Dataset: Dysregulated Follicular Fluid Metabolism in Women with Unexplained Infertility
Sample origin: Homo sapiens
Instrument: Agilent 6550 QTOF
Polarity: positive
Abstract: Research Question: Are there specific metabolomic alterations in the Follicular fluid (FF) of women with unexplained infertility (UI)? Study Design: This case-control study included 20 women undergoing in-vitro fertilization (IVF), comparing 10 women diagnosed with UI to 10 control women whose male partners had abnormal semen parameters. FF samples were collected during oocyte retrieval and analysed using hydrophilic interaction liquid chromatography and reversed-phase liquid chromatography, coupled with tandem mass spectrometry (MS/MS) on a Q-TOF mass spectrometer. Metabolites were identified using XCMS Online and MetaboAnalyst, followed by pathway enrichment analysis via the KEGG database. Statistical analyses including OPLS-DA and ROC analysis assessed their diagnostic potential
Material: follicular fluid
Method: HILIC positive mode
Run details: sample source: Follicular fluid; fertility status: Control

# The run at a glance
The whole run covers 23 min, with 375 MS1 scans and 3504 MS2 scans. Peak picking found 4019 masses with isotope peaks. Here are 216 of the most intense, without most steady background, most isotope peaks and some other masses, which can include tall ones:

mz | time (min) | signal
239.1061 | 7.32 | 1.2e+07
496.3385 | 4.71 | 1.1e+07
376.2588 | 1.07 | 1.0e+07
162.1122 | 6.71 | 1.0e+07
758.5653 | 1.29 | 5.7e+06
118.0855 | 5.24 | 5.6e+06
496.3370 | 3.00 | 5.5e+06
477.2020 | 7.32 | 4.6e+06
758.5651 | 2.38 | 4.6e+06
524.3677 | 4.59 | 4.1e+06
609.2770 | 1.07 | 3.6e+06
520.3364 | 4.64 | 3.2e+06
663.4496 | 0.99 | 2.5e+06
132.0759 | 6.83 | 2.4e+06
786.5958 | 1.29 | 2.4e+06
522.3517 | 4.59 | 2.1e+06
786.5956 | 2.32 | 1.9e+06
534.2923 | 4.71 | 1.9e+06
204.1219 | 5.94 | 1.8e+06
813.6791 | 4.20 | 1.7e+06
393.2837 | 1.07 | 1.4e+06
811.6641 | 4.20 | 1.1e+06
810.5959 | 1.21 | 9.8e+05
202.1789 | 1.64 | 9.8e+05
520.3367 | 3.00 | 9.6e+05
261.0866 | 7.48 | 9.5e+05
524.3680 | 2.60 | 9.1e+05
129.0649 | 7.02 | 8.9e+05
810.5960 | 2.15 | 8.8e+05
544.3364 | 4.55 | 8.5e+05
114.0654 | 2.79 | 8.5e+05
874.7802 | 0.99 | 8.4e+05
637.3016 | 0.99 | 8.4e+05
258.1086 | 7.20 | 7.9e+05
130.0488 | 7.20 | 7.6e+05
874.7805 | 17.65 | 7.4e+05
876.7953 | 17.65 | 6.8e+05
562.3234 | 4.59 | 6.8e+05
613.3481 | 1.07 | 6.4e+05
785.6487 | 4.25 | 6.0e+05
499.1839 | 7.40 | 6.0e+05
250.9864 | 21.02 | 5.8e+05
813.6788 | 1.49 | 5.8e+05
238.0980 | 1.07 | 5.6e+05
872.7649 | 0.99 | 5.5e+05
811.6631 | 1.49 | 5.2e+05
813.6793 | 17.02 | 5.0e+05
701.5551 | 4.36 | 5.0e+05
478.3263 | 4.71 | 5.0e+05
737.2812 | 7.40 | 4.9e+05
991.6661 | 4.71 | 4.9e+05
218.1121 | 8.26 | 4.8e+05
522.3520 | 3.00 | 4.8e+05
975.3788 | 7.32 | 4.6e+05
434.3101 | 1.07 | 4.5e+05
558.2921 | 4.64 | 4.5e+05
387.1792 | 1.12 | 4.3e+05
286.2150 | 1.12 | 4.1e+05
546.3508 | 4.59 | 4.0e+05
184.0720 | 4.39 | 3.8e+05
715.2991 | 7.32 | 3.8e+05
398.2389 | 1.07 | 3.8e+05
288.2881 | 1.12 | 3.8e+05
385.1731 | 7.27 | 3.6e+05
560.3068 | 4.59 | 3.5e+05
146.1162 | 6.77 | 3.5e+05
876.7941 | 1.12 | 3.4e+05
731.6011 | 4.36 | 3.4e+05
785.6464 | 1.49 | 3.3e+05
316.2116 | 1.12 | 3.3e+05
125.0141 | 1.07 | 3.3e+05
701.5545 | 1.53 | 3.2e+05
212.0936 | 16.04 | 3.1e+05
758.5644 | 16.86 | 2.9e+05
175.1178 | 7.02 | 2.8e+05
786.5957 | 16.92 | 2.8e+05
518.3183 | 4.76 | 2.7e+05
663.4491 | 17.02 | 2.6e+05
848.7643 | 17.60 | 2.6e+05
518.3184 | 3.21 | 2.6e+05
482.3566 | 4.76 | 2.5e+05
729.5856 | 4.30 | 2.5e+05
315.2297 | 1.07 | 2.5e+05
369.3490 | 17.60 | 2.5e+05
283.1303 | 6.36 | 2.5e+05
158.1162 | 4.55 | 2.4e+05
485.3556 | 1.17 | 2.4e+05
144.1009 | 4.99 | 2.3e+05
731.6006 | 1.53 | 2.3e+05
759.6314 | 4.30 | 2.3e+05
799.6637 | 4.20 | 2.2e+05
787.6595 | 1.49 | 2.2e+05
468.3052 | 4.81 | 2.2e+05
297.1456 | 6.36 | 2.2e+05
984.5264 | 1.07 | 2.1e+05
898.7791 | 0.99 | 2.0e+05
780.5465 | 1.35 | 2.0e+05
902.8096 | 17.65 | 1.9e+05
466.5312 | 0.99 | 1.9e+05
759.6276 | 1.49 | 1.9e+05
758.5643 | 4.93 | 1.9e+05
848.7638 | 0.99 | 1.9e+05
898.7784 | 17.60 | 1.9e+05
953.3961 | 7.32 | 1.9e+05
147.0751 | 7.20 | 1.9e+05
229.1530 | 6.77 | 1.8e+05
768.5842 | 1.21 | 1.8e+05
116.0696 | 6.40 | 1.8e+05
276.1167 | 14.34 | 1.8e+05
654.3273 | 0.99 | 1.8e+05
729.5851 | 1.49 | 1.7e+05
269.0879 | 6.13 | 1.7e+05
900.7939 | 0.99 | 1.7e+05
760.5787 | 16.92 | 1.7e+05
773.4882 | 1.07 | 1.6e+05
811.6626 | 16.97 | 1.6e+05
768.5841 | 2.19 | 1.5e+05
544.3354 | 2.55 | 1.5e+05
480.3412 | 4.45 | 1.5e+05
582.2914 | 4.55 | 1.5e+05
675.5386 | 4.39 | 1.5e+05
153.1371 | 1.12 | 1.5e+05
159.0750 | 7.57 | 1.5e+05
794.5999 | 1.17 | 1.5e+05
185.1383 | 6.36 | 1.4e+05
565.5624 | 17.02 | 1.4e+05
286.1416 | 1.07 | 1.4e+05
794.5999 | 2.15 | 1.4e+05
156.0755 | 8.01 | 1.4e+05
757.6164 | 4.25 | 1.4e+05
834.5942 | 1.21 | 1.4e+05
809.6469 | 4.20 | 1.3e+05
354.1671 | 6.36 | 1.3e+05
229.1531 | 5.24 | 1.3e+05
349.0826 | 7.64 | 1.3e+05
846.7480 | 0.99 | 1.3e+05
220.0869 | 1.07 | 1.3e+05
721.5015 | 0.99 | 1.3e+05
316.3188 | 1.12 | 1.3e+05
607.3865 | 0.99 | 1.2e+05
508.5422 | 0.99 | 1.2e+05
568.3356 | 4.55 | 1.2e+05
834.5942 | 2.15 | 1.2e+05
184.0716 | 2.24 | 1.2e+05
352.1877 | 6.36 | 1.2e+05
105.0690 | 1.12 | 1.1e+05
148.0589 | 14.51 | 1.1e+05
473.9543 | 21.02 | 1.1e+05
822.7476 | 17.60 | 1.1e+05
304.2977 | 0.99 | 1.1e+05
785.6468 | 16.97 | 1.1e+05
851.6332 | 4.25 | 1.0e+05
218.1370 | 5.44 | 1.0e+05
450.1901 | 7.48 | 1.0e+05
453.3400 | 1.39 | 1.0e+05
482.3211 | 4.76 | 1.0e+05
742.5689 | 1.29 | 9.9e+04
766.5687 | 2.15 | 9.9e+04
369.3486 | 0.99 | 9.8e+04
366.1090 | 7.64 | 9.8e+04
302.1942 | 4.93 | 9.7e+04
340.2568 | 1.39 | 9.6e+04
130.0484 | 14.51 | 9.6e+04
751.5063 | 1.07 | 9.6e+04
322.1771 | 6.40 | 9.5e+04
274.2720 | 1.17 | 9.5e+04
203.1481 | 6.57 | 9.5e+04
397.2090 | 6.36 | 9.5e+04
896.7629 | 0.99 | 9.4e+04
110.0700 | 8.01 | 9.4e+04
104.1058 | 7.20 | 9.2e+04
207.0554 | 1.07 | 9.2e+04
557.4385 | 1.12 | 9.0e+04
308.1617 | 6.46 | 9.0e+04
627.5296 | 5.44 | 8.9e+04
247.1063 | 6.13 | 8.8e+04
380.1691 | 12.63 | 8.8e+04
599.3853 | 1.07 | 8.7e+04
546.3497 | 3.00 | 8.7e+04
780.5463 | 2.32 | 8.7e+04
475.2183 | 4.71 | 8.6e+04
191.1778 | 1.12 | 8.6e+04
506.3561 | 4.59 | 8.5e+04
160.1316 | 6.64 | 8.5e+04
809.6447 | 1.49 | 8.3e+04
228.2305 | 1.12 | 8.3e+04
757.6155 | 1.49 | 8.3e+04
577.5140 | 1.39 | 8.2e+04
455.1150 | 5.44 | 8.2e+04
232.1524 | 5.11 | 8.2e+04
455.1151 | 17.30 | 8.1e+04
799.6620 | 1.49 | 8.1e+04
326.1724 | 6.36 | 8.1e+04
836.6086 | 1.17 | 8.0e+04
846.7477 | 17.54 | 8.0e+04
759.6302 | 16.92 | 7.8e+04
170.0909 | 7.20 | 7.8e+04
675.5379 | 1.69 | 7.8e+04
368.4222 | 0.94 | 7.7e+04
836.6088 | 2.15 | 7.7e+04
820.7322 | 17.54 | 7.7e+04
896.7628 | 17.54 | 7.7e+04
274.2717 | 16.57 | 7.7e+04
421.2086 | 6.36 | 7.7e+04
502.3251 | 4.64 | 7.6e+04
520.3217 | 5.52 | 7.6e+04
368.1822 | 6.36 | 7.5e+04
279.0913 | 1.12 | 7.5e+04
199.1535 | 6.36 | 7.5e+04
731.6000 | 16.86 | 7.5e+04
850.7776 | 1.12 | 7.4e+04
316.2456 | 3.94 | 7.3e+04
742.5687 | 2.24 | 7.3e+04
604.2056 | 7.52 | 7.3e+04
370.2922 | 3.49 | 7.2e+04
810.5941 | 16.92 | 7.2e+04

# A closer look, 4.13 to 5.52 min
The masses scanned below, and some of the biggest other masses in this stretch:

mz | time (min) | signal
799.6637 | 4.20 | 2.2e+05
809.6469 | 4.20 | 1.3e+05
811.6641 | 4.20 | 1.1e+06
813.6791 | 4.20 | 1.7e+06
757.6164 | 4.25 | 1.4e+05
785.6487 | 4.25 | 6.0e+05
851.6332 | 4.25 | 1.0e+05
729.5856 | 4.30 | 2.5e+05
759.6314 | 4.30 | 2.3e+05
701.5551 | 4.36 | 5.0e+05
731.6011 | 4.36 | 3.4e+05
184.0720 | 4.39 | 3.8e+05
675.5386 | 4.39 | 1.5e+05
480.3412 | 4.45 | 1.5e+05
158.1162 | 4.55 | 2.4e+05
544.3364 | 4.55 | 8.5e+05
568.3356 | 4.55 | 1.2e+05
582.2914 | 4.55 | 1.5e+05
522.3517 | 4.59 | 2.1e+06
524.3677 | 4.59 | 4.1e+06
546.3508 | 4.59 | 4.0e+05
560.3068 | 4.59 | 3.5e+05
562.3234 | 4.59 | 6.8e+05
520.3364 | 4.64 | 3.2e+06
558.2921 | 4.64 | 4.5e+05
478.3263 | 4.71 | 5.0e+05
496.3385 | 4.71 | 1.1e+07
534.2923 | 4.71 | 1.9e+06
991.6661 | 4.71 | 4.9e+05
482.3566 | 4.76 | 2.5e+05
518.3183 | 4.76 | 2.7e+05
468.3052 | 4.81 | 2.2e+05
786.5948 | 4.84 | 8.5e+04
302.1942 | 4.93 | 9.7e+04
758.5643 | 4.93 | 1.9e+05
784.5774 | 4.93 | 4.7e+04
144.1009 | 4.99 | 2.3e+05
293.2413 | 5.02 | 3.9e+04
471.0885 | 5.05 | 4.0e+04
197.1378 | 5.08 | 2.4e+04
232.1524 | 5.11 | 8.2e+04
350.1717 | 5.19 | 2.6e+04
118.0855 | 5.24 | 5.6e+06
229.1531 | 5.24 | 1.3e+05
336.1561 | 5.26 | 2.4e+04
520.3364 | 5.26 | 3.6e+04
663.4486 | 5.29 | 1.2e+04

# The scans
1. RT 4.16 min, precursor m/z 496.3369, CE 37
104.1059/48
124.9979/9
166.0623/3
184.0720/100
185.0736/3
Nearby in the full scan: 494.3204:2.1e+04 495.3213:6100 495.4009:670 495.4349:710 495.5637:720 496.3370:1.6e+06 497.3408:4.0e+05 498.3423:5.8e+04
Fragments are those of a lysophosphatidylcholine. Mass fits LPC 16:0, C24H50NO7P, as [M+H]+.
Annotated peaks:
184.0720: C5H15NO4P+
124.9979: C2H6O4P+
104.1059: C5H14NO+

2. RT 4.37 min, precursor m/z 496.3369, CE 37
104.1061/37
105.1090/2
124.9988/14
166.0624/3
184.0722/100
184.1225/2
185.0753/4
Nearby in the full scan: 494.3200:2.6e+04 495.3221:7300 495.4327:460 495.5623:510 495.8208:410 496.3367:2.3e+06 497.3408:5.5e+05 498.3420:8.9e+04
Level 3: LPC 16:0 | C24H50NO7P | [M+H]+.
Annotated peaks:
184.0722: C5H15NO4P+
124.9988: C2H6O4P+
104.1061: C5H14NO+

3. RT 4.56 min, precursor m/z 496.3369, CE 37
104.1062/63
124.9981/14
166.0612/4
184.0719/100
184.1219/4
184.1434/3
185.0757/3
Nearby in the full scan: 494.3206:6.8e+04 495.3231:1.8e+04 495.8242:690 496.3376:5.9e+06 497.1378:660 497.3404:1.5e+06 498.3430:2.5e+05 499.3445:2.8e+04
lysophosphatidylcholine; LPC 16:0; C24H50NO7P; [M+H]+.
Annotated peaks:
184.0719: C5H15NO4P+
124.9981: C2H6O4P+
104.1062: C5H14NO+

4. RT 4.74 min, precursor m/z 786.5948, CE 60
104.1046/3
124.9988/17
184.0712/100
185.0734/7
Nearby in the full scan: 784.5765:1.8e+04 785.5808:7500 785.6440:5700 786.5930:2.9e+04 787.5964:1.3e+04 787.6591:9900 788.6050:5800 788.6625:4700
Lipid: PC 36:2 (C44H84NO8P, [M+H]+). Sum composition; the individual chains are not resolved.
Annotated peaks:
184.0712: C5H15NO4P+
124.9988: C2H6O4P+

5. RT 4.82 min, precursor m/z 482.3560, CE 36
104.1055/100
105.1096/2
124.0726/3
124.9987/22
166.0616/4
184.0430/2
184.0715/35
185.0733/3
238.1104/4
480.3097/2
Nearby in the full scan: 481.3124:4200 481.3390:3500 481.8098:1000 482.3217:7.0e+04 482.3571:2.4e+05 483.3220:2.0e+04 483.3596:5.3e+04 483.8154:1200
Probably LPC O-16:0, C24H52NO6P, as [M+H]+. Confidence 0.88.
Annotated peaks:
184.0715: C5H15NO4P+
166.0616: C5H13NO3P+
124.9987: C2H6O4P+
104.1055: C5H14NO+

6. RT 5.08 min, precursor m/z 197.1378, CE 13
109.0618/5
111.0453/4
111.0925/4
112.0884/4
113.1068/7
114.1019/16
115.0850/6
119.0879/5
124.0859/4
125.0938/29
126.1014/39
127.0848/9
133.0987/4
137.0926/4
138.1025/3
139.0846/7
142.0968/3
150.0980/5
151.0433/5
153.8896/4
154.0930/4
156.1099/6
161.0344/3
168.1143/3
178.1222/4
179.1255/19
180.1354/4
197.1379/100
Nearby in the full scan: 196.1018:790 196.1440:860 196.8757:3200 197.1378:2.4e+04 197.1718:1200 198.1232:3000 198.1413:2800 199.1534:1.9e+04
By mass alone: 126.1014 C6H12N3+, 124.0859 C6H10N3+, 115.0850 C5H11N2O+, 114.1019 C5H12N3+, 113.1068 C6H13N2+.

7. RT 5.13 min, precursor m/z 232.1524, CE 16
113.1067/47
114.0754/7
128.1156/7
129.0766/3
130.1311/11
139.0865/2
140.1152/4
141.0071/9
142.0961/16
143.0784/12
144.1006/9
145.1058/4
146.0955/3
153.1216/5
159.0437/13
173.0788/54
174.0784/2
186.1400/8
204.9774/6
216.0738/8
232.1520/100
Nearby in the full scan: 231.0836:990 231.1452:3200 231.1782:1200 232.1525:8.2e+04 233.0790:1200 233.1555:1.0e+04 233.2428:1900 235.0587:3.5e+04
Best ion formula, uncertain: C11H22NO4+.

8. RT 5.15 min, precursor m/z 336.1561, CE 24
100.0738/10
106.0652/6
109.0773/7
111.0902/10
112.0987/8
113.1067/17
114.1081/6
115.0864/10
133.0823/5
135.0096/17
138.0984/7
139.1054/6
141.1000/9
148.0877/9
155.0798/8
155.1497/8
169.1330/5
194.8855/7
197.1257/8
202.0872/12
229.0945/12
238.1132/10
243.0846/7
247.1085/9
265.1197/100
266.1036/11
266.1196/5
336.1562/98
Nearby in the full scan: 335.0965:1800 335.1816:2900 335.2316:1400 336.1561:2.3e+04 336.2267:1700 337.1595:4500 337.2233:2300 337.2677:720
By mass alone: 155.0798 C7H11N2O2+, 113.1067 C6H13N2+, 111.0902 C6H11N2+.

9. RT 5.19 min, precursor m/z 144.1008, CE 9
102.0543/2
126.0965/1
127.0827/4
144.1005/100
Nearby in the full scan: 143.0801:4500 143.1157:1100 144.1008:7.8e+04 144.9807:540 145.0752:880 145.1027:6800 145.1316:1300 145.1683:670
Best ion formula, uncertain: C7H14NO2+.

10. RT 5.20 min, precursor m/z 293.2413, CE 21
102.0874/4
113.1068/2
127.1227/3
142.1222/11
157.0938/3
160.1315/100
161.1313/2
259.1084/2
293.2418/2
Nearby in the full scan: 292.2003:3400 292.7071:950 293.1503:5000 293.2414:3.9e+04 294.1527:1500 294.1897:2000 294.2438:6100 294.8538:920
Tentatively Edetol, CC(O)CN(CCN(CC(C)O)CC(C)O)CC(C)O (C14H32N2O4, [M+H]+). This spectrum alone may not be enough to confirm it. Confidence 0.62.
Annotated peaks:
293.2418: precursor
160.1315: C8H18NO2+
142.1222: C8H16NO+
Structure candidates for C14H32N2O4 [M+H]+, most likely first:
Edetol, CC(O)CN(CCN(CC(C)O)CC(C)O)CC(C)O 0.62
other 0.38

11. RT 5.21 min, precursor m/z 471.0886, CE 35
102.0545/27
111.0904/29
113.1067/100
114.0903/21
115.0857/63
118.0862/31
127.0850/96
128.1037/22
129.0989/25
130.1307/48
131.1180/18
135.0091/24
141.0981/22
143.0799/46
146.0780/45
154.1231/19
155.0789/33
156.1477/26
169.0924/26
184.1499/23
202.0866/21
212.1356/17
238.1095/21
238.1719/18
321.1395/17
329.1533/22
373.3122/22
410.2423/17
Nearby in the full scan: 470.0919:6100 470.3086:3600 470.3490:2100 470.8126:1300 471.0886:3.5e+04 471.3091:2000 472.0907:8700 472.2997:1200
By mass alone: 156.1477 C8H18N3+, 143.0799 C6H11N2O2+, 115.0857 C5H11N2O+, 114.0903 C6H12NO+, 113.1067 C6H13N2+, 111.0904 C6H11N2+, 102.0545 C4H8NO2+.

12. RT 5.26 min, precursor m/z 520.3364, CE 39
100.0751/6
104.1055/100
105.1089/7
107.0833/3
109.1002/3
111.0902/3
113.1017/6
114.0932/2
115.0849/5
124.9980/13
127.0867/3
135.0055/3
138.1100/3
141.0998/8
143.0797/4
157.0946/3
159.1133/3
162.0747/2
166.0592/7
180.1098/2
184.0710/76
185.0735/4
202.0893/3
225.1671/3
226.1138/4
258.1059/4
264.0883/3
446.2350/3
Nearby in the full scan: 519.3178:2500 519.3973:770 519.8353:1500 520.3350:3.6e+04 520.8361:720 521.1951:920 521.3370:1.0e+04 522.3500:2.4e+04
Level 3: LPC 18:2 | C26H50NO7P | [M+H]+.
Annotated peaks:
184.0710: C5H15NO4P+
124.9980: C2H6O4P+
104.1055: C5H14NO+
100.0751: C5H10NO+

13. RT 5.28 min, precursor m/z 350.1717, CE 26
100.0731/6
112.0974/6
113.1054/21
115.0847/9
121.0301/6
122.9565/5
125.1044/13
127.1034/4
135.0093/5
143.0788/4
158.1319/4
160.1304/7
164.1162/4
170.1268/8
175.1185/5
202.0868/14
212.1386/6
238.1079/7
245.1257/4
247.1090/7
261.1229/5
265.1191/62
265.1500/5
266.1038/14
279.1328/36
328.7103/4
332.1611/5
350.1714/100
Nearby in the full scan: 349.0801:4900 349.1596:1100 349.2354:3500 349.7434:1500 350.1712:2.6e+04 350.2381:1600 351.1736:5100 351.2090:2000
By mass alone: 170.1268 C8H16N3O+, 164.1162 C9H14N3+.

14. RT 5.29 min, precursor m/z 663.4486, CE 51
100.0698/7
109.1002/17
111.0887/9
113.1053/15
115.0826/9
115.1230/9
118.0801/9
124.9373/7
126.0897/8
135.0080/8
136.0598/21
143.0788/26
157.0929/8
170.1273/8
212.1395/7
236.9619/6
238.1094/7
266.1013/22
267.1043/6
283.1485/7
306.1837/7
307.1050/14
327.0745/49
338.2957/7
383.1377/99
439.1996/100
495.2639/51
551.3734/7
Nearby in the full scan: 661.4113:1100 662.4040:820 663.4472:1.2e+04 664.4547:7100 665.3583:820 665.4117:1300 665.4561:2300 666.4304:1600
Ion formula C42H64O4P+; adduct and structure open. Confidence 0.98. Likely class: Organic phosphoric acids and derivatives.
Annotated peaks:
439.1996: C26H32O4P+
383.1377: C22H24O4P+
327.0745: C18H16O4P+
109.1002: C8H13+
Structure candidates for C42H63O4P [M+H]+, most likely first:
Tris(2,4-di-tert-butylphenyl)phosphate, CC(C)(C)c1ccc(OP(=O)(Oc2ccc(C(C)(C)C)cc2C(C)(C)C)Oc2ccc(C(C)(C)C)cc2C(C)(C)C)c(C(C)(C)C)c1 0.22
other 0.78

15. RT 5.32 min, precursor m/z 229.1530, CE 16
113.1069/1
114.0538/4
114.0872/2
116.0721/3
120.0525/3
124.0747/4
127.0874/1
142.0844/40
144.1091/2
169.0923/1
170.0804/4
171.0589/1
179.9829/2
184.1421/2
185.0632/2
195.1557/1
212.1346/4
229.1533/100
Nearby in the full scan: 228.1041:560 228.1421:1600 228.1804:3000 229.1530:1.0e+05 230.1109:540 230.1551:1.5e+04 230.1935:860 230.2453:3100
Tentatively Tmap, CC(C(=O)N1CCCC1C(=O)[O-])[N+](C)(C)C (C11H21N2O3, [M]+). This scan alone may not settle the call. Confidence 0.63.
Annotated peaks:
229.1533: precursor
170.0804: C8H12NO3+ (C3H9N lost)
142.0844: C7H12NO2+ (C4H9NO lost)
124.0747: C7H10NO+
114.0538: C5H8NO2+
Structure candidates for C11H20N2O3 [M]+, most likely first:
Tmap, CC(C(=O)N1CCCC1C(=O)[O-])[N+](C)(C)C 0.63
other 0.37

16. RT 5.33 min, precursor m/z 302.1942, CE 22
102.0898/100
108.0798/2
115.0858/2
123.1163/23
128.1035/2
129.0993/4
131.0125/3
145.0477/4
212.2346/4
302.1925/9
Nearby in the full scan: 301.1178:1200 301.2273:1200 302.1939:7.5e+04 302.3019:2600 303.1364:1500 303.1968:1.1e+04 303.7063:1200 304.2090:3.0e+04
Likely formula C15H27NO5 ([M+H]+, ion C15H28NO5+). This scan alone may not settle the call. Confidence 0.90.
Annotated peaks:
302.1925: precursor
145.0477: C6H9O4+
123.1163: C9H15+
102.0898: C5H12NO+
Structure candidates for C15H27NO5 [M+H]+, most likely first:
CC1(C)CC(OC(=O)CCC(=O)O)CC(C)(C)N1CCO 0.39
CCON1C(C)(C)CC(OC(=O)CCC(=O)O)CC1(C)C 0.08
CC(O)N1C(C)(C)CC(OC(=O)CCC(=O)O)CC1(C)C 0.04
other 0.49

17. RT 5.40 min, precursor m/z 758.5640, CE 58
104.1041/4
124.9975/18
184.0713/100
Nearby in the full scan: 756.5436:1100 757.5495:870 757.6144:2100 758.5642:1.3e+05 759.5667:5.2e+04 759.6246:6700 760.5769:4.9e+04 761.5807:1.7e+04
phosphatidylcholine; PC 34:2; C42H80NO8P; [M+H]+.
Annotated peaks:
184.0713: C5H15NO4P+

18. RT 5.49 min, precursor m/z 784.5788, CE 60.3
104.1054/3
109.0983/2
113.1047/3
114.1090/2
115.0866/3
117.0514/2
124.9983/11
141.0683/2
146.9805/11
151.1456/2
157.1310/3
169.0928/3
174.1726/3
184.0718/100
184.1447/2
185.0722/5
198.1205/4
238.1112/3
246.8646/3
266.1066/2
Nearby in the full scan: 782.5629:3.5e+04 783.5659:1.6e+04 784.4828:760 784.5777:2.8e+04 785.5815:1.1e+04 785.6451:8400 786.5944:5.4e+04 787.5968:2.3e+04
Likely formula C44H82NO8P ([M+H]+, ion C44H83NO8P+). Confidence 0.84. Likely class: Glycerophospholipids.
Annotated peaks:
184.0718: C5H15NO4P+
124.9983: C2H6O4P+

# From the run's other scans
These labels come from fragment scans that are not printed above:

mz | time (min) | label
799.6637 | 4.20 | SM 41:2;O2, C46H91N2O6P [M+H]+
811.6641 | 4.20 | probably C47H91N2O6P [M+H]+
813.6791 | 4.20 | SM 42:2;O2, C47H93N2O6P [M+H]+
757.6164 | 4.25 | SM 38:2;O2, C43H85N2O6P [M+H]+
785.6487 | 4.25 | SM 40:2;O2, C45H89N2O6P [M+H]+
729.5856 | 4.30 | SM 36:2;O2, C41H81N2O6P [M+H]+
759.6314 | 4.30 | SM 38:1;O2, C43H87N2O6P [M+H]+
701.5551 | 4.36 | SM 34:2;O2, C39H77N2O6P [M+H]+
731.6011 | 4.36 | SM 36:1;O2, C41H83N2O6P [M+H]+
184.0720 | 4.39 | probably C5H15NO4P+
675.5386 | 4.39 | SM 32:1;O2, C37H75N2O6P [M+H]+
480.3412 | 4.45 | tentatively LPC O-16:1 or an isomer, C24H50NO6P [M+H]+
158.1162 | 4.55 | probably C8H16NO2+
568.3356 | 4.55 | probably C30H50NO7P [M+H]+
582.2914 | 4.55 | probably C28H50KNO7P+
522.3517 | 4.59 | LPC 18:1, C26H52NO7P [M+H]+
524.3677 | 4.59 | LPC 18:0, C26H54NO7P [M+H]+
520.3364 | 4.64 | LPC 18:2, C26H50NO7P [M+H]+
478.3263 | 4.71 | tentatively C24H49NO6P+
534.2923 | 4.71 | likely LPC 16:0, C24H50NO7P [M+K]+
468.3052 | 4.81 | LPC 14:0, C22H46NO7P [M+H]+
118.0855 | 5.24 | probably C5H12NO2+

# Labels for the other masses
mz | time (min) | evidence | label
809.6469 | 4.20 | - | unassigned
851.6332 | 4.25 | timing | probably [M+K]+ of the molecule that gives 813.6791 (SM 42:2;O2)
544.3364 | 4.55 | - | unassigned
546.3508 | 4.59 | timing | probably [M+Na]+ of the molecule that gives 524.3677 (LPC 18:0)
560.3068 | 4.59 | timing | probably [M+K]+ of the molecule that gives 522.3517 (LPC 18:1)
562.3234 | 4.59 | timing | probably [M+K]+ of the molecule that gives 524.3677 (LPC 18:0)
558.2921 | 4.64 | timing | probably [M+K]+ of the molecule that gives 520.3364 (LPC 18:2)
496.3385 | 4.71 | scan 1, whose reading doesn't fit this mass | unassigned
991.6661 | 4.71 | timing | probably [2M+H]+ of the molecule that gives 534.2923 (likely LPC 16:0)
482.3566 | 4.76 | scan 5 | likely LPC O-16:0, C24H52NO6P [M+H]+
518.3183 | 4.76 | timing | probably [M+Na]+ of the molecule that gives 534.2923 (likely LPC 16:0)
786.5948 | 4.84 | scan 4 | PC 36:2, C44H84NO8P [M+H]+
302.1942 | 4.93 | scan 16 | probably C15H27NO5 [M+H]+
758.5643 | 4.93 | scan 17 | PC 34:2, C42H80NO8P [M+H]+
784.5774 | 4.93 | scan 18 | probably C44H82NO8P [M+H]+
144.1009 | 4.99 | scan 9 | tentatively C7H14NO2+
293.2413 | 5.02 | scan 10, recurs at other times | tentatively Edetol, C14H32N2O4 [M+H]+, usually a lab contaminant (perhaps background, or a peak's tail)
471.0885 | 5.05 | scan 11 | unassigned
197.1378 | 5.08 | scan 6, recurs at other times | unassigned (perhaps background, or a peak's tail)
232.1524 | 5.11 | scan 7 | tentatively C11H22NO4+
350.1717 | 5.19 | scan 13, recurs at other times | unassigned (perhaps background, or a peak's tail)
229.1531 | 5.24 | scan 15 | tentatively Tmap, C11H21N2O3 [M]+
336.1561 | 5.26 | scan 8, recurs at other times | unassigned (perhaps background, or a peak's tail)
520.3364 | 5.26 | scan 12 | LPC 18:2, C26H50NO7P [M+H]+
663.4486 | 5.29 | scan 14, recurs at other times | C42H64O4P+ (perhaps background, or a peak's tail)

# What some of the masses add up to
- At 4.20 min, 2 masses probably come from one molecule, SM 42:2;O2 (C47H93N2O6P): 813.6791 [M+H]+ and 851.6332 [M+K]+.
- At 4.59 min, 3 masses probably come from one molecule, LPC 18:0 (C26H54NO7P): 524.3677 [M+H]+, 546.3508 [M+Na]+ and 562.3234 [M+K]+.
- At 4.59 min, 2 masses probably come from one molecule, LPC 18:1 (C26H52NO7P): 522.3517 [M+H]+ and 560.3068 [M+K]+.
- At 4.64 min, 2 masses probably come from one molecule, LPC 18:2 (C26H50NO7P): 520.3364 [M+H]+ and 558.2921 [M+K]+.
- At 4.71 min, 3 masses probably come from one molecule, likely LPC 16:0 (C24H50NO7P): 534.2923 [M+K]+, 518.3183 [M+Na]+ and 991.6661 [2M+H]+.